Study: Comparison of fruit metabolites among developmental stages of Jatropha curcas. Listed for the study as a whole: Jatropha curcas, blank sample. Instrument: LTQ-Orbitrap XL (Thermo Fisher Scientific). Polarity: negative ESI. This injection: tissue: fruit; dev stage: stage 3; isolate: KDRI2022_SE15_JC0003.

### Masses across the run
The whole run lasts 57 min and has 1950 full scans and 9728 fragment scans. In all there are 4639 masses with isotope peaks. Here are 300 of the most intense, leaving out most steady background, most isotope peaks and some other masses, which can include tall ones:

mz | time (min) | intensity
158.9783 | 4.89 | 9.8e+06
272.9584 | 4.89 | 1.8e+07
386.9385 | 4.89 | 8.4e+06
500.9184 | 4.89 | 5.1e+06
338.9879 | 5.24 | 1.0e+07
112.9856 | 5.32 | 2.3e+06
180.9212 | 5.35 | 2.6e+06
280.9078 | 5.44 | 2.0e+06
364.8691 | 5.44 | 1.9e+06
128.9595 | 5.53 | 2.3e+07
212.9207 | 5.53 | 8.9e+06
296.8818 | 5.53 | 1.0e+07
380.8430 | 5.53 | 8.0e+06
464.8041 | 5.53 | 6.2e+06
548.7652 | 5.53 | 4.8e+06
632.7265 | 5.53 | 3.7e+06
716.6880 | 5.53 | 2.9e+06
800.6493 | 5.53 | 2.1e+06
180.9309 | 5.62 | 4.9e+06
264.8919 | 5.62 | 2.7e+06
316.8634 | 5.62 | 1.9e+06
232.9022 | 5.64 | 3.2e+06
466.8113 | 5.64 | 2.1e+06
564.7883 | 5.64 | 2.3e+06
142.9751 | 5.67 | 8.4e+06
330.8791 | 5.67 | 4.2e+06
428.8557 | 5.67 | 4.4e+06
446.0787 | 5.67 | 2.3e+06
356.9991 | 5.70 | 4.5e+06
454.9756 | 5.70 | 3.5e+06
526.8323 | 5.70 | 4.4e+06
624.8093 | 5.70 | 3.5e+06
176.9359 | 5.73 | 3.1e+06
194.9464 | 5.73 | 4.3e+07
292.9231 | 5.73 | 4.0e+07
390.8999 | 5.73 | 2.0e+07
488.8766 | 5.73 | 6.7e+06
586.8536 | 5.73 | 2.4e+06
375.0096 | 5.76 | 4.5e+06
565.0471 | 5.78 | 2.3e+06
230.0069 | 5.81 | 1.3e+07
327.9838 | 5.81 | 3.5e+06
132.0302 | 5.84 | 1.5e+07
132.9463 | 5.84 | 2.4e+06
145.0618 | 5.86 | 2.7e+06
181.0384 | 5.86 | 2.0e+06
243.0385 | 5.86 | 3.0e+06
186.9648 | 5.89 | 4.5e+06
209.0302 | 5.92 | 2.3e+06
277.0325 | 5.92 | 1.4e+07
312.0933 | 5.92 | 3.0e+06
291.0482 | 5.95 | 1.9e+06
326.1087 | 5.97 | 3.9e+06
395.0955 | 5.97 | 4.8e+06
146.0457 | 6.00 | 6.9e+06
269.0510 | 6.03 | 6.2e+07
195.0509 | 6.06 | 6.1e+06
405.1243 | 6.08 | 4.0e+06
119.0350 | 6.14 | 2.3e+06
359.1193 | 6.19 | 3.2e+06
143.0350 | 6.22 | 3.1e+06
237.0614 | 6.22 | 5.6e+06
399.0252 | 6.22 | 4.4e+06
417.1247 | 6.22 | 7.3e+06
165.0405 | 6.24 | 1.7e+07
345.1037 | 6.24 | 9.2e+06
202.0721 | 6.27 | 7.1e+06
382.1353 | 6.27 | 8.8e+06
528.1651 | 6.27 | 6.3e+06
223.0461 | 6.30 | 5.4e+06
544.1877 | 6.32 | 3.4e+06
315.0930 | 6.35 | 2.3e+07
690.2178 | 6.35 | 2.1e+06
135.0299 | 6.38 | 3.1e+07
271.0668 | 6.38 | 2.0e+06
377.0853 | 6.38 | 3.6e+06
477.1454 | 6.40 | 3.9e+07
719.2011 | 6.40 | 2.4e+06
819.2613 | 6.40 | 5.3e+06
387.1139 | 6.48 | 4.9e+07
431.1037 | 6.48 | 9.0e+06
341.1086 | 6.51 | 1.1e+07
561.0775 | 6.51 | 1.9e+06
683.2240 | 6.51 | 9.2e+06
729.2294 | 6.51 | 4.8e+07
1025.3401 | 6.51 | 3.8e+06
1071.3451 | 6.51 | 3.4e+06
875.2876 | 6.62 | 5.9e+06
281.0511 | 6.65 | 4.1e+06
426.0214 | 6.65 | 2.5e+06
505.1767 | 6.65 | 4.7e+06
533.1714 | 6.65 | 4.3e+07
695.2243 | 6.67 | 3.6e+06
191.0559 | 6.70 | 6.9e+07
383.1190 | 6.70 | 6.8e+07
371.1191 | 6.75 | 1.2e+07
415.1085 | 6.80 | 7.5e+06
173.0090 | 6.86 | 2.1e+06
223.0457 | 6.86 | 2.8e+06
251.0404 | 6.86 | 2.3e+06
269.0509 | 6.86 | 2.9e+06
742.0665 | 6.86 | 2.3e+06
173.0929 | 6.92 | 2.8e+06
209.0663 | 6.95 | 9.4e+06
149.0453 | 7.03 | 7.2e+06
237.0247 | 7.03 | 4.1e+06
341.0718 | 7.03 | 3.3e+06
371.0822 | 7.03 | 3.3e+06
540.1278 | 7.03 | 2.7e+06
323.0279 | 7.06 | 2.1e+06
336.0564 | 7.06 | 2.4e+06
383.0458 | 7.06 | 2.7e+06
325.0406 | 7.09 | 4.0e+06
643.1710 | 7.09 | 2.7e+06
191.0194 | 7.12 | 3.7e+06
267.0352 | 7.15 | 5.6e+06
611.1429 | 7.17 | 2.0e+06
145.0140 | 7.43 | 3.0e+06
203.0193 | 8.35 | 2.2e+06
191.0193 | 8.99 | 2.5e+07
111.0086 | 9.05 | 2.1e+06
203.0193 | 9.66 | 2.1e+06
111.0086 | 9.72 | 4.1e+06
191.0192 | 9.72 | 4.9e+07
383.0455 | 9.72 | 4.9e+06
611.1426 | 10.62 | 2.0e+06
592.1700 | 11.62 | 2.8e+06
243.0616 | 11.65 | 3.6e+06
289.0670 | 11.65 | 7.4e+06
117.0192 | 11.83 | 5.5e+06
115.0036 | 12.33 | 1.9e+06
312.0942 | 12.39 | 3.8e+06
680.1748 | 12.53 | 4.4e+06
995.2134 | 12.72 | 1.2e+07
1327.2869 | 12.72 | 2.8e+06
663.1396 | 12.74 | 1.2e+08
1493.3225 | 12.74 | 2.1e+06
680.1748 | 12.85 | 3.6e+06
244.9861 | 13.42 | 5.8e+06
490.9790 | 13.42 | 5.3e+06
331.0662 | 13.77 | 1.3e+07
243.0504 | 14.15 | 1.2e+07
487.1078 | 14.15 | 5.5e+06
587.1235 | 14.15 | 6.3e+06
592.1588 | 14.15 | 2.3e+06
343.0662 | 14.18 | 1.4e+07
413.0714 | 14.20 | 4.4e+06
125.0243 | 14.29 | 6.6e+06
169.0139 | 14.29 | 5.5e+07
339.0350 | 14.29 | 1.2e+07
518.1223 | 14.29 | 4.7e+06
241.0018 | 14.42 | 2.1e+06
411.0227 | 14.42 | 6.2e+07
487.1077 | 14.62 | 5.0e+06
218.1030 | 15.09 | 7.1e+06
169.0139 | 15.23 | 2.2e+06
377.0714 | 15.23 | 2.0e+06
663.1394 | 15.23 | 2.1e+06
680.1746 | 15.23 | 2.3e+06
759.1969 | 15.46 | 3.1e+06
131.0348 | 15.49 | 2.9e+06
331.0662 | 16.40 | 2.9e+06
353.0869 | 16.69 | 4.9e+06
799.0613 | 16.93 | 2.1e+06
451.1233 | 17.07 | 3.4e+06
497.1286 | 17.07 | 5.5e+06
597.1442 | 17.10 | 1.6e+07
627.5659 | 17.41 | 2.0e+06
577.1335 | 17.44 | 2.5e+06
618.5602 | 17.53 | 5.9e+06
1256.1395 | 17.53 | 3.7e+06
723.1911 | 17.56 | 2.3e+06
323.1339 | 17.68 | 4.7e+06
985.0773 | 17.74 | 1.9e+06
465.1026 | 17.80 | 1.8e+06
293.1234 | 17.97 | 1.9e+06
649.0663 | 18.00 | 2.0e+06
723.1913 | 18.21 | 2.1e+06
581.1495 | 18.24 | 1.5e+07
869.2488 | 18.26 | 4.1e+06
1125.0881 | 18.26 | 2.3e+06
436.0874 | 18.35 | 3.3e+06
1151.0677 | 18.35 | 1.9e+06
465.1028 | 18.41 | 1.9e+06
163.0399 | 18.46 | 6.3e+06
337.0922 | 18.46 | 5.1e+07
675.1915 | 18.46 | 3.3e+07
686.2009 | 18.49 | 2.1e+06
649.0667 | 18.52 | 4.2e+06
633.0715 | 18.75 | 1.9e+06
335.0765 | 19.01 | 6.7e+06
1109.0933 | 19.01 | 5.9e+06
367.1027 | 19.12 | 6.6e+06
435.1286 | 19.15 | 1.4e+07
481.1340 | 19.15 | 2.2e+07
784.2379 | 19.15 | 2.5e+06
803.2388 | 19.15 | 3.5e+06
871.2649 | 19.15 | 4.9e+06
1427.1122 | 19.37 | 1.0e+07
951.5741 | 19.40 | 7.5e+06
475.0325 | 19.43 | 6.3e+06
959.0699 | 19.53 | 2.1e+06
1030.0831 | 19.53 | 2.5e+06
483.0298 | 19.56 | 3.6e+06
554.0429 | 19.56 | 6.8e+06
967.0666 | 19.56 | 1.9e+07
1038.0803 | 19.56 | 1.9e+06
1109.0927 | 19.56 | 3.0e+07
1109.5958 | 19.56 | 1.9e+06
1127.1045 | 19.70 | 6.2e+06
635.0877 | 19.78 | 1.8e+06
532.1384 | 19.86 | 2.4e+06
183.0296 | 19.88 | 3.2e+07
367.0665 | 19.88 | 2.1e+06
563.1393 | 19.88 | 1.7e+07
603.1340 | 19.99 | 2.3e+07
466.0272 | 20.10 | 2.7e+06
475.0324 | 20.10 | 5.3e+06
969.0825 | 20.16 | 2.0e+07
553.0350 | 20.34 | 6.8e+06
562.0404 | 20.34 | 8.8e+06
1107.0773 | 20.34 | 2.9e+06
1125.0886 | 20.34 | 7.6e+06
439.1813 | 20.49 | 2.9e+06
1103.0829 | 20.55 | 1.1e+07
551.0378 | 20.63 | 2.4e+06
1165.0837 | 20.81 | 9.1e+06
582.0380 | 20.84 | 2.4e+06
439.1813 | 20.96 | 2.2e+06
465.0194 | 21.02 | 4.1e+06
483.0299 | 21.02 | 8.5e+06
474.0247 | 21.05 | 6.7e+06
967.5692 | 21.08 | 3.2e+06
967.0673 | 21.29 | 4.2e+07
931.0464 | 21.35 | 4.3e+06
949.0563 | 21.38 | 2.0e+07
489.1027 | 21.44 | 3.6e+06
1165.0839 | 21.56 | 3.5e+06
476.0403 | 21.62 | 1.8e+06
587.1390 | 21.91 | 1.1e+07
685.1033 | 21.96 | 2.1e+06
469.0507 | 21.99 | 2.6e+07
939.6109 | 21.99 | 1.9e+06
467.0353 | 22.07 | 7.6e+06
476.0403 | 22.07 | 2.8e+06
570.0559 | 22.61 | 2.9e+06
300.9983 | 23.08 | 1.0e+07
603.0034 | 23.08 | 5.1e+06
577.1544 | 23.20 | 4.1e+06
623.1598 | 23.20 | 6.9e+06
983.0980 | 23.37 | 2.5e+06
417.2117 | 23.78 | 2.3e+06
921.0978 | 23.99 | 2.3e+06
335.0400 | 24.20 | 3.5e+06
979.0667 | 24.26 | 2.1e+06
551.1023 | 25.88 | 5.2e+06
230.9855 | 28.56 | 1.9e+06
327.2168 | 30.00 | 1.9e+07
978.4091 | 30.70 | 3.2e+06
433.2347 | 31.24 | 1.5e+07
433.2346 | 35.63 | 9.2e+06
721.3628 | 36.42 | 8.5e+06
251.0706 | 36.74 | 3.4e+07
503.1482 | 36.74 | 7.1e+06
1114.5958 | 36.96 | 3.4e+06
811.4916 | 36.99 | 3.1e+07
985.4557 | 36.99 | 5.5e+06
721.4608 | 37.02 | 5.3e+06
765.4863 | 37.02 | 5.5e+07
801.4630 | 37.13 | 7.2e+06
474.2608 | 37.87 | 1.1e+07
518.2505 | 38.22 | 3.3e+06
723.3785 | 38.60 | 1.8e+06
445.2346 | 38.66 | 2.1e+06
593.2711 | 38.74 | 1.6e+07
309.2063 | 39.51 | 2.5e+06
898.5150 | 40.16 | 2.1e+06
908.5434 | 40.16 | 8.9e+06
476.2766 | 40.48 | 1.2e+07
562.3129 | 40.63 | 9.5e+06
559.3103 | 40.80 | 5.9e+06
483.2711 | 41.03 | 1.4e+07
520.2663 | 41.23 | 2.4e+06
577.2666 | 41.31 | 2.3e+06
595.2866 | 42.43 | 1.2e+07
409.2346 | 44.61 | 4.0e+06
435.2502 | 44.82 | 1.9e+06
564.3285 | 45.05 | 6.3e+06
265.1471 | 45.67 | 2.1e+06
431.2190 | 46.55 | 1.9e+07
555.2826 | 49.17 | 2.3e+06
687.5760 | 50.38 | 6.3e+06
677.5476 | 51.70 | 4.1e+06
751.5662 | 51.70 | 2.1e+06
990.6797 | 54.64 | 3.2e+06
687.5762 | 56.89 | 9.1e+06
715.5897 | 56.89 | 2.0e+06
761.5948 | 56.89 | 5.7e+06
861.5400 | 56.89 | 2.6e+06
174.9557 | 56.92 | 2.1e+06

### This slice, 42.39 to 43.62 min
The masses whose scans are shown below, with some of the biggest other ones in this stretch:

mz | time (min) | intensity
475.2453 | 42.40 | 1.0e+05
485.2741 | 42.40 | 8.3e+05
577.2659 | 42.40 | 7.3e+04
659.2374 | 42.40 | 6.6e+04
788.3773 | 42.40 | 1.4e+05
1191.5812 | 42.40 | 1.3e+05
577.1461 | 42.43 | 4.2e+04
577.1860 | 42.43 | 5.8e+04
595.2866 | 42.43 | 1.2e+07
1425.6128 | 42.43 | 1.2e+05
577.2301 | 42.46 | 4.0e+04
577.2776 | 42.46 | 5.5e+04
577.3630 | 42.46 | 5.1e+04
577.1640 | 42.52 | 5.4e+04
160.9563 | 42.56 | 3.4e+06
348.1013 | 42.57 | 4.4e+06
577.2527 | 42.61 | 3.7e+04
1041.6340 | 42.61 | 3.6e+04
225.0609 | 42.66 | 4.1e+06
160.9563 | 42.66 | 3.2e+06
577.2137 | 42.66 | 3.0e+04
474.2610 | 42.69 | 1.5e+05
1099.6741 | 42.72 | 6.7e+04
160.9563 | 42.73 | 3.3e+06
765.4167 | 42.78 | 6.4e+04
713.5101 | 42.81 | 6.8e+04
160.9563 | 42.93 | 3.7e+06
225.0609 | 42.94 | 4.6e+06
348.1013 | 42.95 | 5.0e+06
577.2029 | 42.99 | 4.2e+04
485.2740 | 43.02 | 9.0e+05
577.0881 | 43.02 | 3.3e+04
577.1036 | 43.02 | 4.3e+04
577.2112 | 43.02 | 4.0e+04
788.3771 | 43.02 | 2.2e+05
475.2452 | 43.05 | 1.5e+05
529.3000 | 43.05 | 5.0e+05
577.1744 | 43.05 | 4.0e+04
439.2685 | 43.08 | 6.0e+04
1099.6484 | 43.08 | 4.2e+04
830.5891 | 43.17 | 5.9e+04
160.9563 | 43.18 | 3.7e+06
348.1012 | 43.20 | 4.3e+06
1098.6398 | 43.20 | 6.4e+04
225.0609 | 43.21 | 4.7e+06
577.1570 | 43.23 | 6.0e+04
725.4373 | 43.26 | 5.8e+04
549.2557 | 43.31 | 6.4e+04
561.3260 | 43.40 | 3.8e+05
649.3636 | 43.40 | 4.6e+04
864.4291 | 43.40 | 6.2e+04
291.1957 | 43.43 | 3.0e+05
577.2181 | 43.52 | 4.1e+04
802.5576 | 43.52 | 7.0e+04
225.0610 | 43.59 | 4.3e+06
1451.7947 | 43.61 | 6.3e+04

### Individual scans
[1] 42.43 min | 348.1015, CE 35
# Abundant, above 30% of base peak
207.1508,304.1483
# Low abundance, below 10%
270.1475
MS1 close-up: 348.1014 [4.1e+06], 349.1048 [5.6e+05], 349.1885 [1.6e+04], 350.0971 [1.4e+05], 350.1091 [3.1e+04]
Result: Tentative composition C16H18N3O4S-. A better scan would help confirm this. Much of the strong signal is not assigned to this ion.

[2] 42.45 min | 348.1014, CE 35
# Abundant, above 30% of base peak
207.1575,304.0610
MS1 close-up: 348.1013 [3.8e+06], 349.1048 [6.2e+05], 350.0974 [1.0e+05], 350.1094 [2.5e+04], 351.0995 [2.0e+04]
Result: Tentative composition C16H18N3O4S-. A better scan would help confirm this. Much of the strong signal is not assigned to this ion.

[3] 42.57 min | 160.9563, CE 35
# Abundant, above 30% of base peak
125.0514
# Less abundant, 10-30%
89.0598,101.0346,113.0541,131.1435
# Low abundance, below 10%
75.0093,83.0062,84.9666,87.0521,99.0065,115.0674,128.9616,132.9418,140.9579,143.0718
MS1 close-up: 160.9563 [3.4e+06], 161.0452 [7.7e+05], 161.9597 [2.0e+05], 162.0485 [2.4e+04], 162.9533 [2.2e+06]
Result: Tentative composition C6H3Cl2O-. A better scan would help confirm this. Much of the strong signal is not assigned to this ion.

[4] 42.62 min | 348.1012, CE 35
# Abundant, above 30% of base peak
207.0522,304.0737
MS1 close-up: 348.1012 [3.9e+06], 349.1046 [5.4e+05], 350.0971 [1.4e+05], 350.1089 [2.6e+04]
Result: [M-H]- of C16H19N3O4S; a weak lead is Ampicillin, CC1(C)SC2C(NC(=O)C(N)c3ccccc3)C(=O)N2C1C(=O)O or something close to it. A better scan would help confirm this.
Peaks: 304.0737: C14H14N3O3S- (C2H4O lost)

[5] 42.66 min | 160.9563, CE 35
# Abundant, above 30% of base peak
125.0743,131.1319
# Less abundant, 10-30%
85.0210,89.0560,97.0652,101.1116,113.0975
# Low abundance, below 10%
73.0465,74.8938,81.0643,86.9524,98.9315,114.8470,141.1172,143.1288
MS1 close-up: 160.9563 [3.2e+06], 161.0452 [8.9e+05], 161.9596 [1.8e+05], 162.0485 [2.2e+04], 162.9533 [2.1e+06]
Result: Tentative composition C6H3Cl2O-. A better scan would help confirm this. Much of the strong signal is not assigned to this ion.

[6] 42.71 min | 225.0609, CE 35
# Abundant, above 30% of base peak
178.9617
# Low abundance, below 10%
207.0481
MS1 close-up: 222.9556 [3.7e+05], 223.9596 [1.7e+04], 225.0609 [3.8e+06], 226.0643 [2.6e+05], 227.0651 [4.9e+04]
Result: Tentative composition C7H13O8-. Much of the strong signal is not assigned to this ion.

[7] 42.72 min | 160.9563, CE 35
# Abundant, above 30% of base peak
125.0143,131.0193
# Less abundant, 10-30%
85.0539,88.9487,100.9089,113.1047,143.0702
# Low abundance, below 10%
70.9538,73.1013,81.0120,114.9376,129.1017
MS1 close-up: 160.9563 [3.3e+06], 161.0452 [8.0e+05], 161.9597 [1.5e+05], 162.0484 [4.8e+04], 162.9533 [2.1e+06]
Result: Tentative composition C6H3Cl2O-. A better scan would help confirm this. Much of the strong signal is not assigned to this ion.

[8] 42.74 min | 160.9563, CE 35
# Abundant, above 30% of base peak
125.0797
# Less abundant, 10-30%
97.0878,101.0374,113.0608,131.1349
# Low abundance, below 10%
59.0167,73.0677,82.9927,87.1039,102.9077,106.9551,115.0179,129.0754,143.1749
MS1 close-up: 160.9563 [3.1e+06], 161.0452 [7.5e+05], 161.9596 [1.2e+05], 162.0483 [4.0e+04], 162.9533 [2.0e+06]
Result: Tentative composition C6H3Cl2O-. A better scan would help confirm this. Much of the strong signal is not assigned to this ion.

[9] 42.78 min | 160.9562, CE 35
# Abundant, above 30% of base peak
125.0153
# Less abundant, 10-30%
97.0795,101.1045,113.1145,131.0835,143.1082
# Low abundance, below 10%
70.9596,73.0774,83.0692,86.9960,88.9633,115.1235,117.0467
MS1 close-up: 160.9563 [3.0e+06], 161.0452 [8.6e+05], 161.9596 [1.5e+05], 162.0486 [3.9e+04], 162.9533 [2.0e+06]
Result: Tentative composition C6H3Cl2O-. A better scan would help confirm this. Much of the strong signal is not assigned to this ion.

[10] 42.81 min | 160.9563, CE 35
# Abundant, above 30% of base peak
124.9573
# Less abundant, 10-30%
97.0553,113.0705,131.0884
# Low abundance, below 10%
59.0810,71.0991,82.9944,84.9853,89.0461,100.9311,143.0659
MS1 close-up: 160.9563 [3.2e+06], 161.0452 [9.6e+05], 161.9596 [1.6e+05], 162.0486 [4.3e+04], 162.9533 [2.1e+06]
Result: Tentative composition C6H3Cl2O-. A better scan would help confirm this.

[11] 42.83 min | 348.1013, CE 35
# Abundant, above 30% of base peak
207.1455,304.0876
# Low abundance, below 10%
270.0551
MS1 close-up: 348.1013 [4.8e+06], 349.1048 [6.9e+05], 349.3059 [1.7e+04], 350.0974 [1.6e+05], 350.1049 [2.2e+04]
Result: Tentative composition C16H18N3O4S-. A better scan would help confirm this. Much of the strong signal is not assigned to this ion.

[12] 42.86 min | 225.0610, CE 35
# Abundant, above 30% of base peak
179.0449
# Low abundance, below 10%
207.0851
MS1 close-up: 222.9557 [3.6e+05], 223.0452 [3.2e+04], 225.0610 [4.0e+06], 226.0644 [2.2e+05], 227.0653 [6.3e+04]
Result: Tentative composition C7H13O8-. Much of the strong signal is not assigned to this ion.

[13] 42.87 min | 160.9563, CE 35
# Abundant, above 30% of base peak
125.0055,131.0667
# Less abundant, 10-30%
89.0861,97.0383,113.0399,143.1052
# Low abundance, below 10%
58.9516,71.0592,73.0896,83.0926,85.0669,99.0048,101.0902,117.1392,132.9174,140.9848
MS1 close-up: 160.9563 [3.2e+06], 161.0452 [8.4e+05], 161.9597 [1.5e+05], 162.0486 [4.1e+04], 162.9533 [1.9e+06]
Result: Tentative composition C6H3Cl2O-. May be an in-source fragment. Much of the strong signal is not assigned to this ion.

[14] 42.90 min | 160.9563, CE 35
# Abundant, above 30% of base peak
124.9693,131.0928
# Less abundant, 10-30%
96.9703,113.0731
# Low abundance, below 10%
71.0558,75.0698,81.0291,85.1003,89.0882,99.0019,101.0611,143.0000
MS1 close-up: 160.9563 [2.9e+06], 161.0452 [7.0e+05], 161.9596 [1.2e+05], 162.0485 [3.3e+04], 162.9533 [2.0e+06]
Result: Tentative composition C6H3Cl2O-. May be an in-source fragment. Much of the strong signal is not assigned to this ion.

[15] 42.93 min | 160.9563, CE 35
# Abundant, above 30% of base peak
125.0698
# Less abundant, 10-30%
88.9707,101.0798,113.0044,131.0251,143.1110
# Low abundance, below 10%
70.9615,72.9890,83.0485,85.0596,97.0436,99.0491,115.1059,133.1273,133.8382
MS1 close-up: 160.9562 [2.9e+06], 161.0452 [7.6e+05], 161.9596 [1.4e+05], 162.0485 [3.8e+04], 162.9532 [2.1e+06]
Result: Tentative composition C6H3Cl2O-. May be an in-source fragment. Much of the strong signal is not assigned to this ion.

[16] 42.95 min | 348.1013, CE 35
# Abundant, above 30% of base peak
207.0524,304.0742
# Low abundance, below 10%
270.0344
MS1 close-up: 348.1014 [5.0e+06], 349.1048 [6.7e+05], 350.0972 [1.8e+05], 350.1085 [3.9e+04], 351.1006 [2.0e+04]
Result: [M-H]- of C16H19N3O4S; a weak lead is Ampicillin, CC1(C)SC2C(NC(=O)C(N)c3ccccc3)C(=O)N2C1C(=O)O or something close to it. A better scan would help confirm this.
Peaks: 304.0742: C14H14N3O3S- (C2H4O lost)

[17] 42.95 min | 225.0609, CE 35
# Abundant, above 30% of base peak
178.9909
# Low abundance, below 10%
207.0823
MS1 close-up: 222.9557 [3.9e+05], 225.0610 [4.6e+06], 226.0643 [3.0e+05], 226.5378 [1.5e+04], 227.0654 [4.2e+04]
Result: Tentative composition C7H13O8-. Much of the strong signal is not assigned to this ion.

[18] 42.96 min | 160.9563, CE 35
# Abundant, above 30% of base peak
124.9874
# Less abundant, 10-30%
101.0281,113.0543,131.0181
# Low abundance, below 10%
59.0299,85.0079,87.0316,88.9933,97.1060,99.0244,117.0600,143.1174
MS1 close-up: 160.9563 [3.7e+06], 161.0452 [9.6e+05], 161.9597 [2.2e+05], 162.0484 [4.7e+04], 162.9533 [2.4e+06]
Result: Tentative composition C6H3Cl2O-. May be an in-source fragment. Much of the strong signal is not assigned to this ion.

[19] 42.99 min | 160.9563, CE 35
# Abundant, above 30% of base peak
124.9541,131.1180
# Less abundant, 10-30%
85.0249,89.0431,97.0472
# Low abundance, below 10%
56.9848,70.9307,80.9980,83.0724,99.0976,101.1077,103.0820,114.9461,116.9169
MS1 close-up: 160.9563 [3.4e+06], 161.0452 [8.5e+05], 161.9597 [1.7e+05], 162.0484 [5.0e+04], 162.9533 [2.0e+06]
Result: Tentative composition C6H3Cl2O-. May be an in-source fragment. Much of the strong signal is not assigned to this ion.

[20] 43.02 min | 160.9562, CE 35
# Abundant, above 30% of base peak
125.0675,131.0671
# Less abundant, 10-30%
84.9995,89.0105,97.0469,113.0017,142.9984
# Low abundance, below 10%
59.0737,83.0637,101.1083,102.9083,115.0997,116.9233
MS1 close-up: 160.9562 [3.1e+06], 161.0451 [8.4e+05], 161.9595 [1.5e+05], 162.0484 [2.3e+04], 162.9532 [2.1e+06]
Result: Tentative composition C6H3Cl2O-. May be an in-source fragment. Much of the strong signal is not assigned to this ion.

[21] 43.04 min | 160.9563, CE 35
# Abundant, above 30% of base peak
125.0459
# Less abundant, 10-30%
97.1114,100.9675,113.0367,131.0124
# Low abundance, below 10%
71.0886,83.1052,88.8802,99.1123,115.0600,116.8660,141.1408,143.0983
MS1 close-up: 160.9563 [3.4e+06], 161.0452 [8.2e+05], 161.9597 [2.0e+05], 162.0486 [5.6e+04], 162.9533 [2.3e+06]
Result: Tentative composition C6H3Cl2O-. May be an in-source fragment. Much of the strong signal is not assigned to this ion.

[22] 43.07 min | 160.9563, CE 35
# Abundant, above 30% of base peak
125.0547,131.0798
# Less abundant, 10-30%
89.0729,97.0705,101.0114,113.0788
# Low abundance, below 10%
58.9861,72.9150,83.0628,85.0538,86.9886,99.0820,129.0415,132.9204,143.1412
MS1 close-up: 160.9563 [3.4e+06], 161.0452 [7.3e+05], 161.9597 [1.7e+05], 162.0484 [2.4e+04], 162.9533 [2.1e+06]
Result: Tentative composition C6H3Cl2O-. May be an in-source fragment. Much of the strong signal is not assigned to this ion.

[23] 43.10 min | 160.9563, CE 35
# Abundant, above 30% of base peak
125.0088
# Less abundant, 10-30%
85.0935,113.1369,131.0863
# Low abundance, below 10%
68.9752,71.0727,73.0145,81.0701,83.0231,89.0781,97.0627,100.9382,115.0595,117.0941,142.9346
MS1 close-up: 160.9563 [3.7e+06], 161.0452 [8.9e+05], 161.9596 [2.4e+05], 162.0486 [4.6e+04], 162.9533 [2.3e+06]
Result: The ion is C6H3Cl2O-. A better scan would help confirm this. Much of the strong signal is not assigned to this ion.

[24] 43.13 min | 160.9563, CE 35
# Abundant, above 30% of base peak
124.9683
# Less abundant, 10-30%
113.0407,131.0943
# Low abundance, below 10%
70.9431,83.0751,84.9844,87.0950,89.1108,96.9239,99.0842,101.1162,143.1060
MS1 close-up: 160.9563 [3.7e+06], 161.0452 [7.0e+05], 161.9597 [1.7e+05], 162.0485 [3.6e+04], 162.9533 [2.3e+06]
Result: The ion is C6H3Cl2O-. A better scan would help confirm this. Much of the strong signal is not assigned to this ion.

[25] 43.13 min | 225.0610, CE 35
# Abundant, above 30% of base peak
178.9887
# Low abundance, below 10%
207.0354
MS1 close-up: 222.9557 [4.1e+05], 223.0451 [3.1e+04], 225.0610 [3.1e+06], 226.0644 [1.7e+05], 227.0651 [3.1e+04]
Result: Tentative composition C7H13O8-. Much of the strong signal is not assigned to this ion.

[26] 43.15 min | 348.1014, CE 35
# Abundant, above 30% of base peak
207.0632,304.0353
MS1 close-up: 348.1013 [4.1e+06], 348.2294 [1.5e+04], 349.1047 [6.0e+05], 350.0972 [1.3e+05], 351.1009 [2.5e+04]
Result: [M-H]- of C16H19N3O4S; a weak lead is Ampicillin, CC1(C)SC2C(NC(=O)C(N)c3ccccc3)C(=O)N2C1C(=O)O or something close to it. A better scan would help confirm this.

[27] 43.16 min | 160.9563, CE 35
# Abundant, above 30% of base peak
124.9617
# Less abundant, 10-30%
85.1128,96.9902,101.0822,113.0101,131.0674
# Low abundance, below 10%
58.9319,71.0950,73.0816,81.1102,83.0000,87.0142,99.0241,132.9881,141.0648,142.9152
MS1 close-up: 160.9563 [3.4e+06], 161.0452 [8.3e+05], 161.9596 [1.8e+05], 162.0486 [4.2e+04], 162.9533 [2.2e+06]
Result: The ion is C6H3Cl2O-. A better scan would help confirm this. Much of the strong signal is not assigned to this ion.

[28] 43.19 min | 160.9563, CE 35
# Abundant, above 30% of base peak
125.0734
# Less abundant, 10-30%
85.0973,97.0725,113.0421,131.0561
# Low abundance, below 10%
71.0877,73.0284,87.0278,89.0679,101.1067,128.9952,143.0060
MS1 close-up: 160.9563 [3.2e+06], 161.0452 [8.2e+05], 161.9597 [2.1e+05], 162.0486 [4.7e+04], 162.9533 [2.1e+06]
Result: The ion is C6H3Cl2O-. A better scan would help confirm this. Much of the strong signal is not assigned to this ion.

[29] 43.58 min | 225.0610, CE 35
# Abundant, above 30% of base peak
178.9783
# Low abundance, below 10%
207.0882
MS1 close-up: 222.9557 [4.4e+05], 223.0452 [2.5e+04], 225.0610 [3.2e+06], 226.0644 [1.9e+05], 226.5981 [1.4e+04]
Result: Tentative composition C7H13O8-. Much of the strong signal is not assigned to this ion.

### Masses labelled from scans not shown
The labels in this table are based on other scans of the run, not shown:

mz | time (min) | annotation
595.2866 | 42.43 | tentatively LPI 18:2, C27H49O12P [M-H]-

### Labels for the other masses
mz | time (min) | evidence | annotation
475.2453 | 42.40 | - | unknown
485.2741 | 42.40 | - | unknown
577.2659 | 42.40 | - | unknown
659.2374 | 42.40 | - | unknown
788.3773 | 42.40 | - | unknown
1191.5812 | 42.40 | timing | probably [2M-H]- of the molecule that gives 595.2866 (tentatively LPI 18:2)
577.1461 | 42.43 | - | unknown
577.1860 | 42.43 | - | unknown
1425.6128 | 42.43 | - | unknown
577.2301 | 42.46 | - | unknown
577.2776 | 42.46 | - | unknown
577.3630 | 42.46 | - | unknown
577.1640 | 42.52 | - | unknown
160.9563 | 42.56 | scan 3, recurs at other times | tentatively C6H3Cl2O- (the spectrum may be mixed) (perhaps background, or a peak's tail)
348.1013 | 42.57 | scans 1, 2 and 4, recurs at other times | tentatively Ampicillin or an isomer, C16H19N3O4S [M-H]- (perhaps background, or a peak's tail)
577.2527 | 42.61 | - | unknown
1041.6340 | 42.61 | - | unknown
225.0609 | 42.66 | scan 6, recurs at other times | tentatively C7H13O8- (the spectrum may be mixed) (perhaps background, or a peak's tail)
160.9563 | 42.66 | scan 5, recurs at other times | tentatively C6H3Cl2O- (the spectrum may be mixed) (perhaps background, or a peak's tail)
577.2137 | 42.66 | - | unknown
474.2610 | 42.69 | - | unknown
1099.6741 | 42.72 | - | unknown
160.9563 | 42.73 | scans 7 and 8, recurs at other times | tentatively C6H3Cl2O- (the spectrum may be mixed) (perhaps background, or a peak's tail)
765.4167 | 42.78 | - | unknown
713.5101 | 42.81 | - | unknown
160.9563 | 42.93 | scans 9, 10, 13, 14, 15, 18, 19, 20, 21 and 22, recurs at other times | tentatively C6H3Cl2O- (the spectrum may be mixed) (perhaps background, or a peak's tail)
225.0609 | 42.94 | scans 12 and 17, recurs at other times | tentatively C7H13O8- (the spectrum may be mixed) (perhaps background, or a peak's tail)
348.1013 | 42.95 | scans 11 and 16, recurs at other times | tentatively Ampicillin or an isomer, C16H19N3O4S [M-H]- (perhaps background, or a peak's tail)
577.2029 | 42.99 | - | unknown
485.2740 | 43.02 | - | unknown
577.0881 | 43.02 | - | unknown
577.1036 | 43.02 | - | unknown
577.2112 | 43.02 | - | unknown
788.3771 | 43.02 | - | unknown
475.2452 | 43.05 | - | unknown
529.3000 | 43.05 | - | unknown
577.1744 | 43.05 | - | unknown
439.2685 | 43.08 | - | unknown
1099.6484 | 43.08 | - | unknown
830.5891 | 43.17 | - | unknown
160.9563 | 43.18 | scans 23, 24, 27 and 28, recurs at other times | probably C6H3Cl2O- (the spectrum may be mixed) (perhaps background, or a peak's tail)
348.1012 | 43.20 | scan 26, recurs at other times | tentatively Ampicillin or an isomer, C16H19N3O4S [M-H]- (perhaps background, or a peak's tail)
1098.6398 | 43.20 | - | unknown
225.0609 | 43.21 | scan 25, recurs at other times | tentatively C7H13O8- (the spectrum may be mixed) (perhaps background, or a peak's tail)
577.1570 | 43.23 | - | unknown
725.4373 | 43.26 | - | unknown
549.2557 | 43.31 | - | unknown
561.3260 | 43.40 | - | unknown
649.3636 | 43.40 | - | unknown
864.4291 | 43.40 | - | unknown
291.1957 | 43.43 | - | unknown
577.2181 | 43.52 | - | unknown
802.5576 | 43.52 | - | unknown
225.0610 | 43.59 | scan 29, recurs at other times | tentatively C7H13O8- (the spectrum may be mixed) (perhaps background, or a peak's tail)
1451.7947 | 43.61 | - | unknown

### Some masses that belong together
- At 42.43 min, 2 masses probably come from one molecule, tentatively LPI 18:2 (C27H49O12P): 595.2866 [M-H]- and 1191.5812 [2M-H]-.